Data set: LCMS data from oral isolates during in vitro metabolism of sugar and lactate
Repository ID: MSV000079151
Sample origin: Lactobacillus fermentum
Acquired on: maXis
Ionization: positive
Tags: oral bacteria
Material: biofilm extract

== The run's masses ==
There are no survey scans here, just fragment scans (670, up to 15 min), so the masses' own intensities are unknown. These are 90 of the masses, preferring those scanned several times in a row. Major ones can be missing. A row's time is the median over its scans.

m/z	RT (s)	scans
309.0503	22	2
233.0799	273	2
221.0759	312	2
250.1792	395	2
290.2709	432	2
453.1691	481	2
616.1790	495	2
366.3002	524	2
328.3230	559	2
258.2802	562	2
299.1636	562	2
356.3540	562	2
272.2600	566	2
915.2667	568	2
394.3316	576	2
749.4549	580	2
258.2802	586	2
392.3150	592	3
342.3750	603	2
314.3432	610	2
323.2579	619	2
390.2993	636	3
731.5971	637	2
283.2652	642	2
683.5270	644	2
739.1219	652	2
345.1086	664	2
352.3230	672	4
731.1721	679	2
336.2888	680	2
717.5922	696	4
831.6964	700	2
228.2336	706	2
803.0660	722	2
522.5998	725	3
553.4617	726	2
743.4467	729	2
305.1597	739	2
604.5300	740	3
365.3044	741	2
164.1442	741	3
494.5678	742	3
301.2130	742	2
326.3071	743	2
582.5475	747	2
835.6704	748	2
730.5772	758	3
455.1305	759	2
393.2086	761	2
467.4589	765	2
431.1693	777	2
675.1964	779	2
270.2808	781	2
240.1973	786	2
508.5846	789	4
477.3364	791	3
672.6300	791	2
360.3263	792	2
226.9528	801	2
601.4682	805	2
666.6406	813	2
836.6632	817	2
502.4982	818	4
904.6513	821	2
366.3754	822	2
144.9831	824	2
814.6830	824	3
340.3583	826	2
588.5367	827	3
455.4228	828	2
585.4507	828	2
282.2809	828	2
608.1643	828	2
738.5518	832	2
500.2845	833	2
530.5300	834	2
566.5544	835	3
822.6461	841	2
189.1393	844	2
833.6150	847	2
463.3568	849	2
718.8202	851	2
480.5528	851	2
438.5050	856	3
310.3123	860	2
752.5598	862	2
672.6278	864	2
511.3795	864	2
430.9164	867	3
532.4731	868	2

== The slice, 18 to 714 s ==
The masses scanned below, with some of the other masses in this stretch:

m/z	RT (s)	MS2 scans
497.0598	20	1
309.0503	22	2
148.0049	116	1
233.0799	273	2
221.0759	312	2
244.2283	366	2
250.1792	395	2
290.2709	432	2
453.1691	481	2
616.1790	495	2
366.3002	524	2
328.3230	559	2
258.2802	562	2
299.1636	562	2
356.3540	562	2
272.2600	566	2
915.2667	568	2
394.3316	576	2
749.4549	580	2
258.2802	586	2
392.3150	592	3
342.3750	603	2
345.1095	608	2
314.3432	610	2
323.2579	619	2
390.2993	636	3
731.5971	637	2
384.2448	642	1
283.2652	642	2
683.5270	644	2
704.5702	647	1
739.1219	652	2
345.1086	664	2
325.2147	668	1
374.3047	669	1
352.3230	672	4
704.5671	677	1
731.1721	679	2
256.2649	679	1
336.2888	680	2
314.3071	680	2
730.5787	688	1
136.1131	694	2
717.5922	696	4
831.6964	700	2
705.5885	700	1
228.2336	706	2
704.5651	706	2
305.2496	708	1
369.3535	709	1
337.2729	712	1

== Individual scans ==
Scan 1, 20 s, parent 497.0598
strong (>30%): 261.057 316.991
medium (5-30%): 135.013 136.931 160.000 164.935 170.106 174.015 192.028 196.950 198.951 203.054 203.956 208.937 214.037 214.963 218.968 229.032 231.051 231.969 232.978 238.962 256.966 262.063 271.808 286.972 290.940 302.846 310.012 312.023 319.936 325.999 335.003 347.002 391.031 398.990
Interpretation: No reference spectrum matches. No confident formula. Mass differences fit C6H10O5 to 335.003, C6H12O6 to 316.991.

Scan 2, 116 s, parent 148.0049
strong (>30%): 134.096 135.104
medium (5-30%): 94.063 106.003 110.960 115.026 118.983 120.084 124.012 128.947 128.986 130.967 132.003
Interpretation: Tentative composition C2H7NNaO3S+. Some main peaks are unassigned, so the spectrum may be mixed.

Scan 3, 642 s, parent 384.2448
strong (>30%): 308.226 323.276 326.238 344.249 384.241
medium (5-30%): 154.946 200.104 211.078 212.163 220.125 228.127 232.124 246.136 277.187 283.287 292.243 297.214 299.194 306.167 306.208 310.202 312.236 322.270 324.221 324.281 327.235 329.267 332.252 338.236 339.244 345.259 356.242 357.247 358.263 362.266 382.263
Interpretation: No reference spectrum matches. No confident formula. Mass differences fit CH2O2 to 338.236, C2H4O2 to 324.221.

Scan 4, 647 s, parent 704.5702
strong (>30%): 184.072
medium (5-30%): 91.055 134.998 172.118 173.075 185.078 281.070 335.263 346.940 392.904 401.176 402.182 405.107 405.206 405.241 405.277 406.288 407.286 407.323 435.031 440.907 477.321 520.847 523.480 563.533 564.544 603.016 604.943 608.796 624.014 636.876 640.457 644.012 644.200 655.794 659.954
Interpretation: Tentatively the lipid PC O-31:1 (C39H78NO7P, [M+H]+). A better scan would help confirm this.
Peak formulas, by exact mass:
91.055 C7H7+
184.072 C5H15NO4P+
405.241 C20H38O6P+
405.277 C21H42O5P+

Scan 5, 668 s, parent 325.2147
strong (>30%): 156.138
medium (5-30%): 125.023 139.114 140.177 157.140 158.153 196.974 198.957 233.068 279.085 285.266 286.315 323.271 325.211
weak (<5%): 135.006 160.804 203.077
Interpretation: Tentative composition C20H30NaO2+. Another ion of the same compound would help confirm this. Some main peaks are unassigned, so the spectrum may be mixed.

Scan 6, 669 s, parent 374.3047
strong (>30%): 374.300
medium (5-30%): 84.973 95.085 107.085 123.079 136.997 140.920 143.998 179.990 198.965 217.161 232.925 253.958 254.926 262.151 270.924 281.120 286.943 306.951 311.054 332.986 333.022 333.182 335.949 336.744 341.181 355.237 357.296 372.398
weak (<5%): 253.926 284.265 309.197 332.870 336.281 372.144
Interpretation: Tentative composition C22H41NNaO2+. Another ion of the same compound would help confirm this.

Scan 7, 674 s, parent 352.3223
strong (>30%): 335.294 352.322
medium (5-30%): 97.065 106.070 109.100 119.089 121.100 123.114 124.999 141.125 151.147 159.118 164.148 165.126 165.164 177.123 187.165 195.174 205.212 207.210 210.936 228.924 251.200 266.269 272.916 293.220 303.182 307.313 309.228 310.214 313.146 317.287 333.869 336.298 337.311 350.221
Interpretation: Tentative composition C22H42NO2+.

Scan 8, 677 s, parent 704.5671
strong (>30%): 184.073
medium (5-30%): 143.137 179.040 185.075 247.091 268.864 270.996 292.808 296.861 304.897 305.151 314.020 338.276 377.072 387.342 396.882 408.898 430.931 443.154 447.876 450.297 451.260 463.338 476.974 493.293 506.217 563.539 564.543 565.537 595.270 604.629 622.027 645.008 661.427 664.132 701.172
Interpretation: Tentatively the lipid PC O-31:1 (C39H78NO7P, [M+H]+). A better scan would help confirm this.
Peak formulas, by exact mass:
247.091 C7H20O7P+
450.297 C22H45NO6P+
563.539 C37H71O3+

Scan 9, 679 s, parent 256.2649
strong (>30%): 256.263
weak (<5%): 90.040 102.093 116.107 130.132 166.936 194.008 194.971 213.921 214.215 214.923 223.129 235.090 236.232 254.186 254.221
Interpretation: Tentative composition C16H34NO+. A better scan would help confirm this.

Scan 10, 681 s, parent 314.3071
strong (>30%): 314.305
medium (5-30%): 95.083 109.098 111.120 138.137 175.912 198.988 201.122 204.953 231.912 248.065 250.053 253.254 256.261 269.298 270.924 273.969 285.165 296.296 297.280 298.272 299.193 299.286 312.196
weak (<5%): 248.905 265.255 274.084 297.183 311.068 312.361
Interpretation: The ion is C19H40NO2+.

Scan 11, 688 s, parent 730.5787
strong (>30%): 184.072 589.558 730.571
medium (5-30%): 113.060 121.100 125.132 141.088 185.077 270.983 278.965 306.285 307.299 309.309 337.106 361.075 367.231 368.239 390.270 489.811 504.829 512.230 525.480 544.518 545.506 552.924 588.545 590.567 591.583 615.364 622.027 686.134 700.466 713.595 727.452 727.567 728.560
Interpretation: Tentative composition C41H81NO7P+.
Peak formulas, by exact mass:
113.060 C6H9O2+
121.100 C9H13+
125.132 C9H17+
184.072 C5H15NO4P+
307.299 C21H39O+
588.545 C35H75NO3P+
589.558 C39H73O3+
590.567 C35H77NO3P+
730.571 precursor

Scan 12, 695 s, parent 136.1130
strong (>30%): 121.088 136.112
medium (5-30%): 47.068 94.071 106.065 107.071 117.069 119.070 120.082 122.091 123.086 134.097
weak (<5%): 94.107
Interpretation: The ion is C9H14N+. A better scan would help confirm this.
Peak formulas, by exact mass:
106.065 C7H8N+
120.082 C8H10N+
136.112 precursor

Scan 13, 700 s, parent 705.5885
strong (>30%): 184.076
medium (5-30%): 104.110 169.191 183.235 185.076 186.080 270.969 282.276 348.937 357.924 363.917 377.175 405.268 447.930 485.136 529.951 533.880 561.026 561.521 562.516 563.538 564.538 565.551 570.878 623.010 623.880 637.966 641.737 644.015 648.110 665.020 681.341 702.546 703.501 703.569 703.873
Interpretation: Tentatively the lipid SM 34:0;O2 (C39H81N2O6P, [M+H]+).

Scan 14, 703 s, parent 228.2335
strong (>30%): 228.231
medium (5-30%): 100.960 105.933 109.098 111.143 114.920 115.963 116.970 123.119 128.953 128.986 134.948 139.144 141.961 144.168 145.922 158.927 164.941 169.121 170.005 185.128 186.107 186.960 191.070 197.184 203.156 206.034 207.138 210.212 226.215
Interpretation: Tentative composition C14H30NO+. A better scan would help confirm this. Some main peaks are unassigned, so the spectrum may be mixed.

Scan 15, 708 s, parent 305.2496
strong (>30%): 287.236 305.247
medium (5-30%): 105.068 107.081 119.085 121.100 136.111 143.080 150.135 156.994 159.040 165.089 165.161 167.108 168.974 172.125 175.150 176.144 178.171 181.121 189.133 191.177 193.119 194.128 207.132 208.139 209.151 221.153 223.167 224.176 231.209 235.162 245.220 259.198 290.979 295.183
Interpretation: The ion is C20H33O2+.

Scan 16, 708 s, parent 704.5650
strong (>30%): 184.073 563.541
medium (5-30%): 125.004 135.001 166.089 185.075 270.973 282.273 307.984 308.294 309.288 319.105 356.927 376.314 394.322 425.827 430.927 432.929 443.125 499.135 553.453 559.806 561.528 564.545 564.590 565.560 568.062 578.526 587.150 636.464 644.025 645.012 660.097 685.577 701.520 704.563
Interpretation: Tentative composition C39H79NO7P+. Likely class: Glycerophospholipids. A better scan would help confirm this.
Peak formulas, by exact mass:
308.294 C20H38NO+
553.453 C30H66O6P+
561.528 C37H69O3+
563.541 C37H71O3+
565.560 C37H73O3+
578.526 C33H73NO4P+
704.563 precursor

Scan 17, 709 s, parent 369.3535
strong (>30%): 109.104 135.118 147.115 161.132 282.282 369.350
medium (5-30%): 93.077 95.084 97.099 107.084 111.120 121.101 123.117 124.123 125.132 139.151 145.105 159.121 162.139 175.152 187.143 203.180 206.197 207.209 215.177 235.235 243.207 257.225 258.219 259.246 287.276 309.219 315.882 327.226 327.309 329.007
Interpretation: Tentative composition C27H45+.

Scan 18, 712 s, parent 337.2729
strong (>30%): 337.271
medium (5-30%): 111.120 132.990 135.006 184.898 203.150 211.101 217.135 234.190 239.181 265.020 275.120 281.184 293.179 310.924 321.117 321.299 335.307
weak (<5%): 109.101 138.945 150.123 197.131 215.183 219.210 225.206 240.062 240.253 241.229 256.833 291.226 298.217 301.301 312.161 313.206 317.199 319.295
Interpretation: The ion is C19H38NaO3+. Another ion of the same compound would help confirm this.

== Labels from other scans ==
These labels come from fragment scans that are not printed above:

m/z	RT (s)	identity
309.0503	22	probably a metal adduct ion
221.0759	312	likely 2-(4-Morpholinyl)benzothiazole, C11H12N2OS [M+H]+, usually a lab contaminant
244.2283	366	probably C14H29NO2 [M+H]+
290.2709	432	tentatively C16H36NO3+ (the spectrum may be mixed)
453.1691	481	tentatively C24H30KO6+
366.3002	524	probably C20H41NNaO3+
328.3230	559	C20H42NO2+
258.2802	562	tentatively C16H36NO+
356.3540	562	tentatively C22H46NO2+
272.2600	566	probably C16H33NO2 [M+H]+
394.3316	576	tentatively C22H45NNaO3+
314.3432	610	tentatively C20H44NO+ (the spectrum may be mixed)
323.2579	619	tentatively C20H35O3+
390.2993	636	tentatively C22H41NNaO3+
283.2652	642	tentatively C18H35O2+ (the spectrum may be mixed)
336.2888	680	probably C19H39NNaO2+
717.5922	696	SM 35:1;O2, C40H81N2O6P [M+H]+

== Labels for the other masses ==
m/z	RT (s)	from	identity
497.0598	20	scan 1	not assigned
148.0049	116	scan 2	tentatively C2H7NNaO3S+ (the spectrum may be mixed)
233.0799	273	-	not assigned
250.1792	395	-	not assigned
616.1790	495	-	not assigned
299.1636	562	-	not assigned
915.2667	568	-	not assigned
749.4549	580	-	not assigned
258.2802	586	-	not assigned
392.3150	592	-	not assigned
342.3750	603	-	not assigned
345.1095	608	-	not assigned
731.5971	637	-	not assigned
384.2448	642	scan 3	not assigned
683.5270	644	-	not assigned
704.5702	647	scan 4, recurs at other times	tentatively PC O-31:1, C39H78NO7P [M+H]+ (perhaps background, or a peak's tail)
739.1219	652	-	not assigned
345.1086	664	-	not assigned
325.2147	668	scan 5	tentatively C20H30NaO2+ (the spectrum may be mixed)
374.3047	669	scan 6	tentatively C22H41NNaO2+
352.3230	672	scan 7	tentatively C22H42NO2+
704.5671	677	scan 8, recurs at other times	tentatively PC O-31:1, C39H78NO7P [M+H]+ (perhaps background, or a peak's tail)
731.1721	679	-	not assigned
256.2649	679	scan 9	tentatively C16H34NO+
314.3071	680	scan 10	probably C19H40NO2+
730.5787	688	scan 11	tentatively C41H81NO7P+
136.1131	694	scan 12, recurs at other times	probably C9H14N+ (perhaps background, or a peak's tail)
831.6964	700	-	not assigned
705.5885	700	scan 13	tentatively SM 34:0;O2, C39H81N2O6P [M+H]+
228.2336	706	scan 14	tentatively C14H30NO+ (the spectrum may be mixed)
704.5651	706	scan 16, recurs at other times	tentatively C39H79NO7P+ (perhaps background, or a peak's tail)
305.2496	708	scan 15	probably C20H33O2+
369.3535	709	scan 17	tentatively C27H45+
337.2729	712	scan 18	probably C19H38NaO3+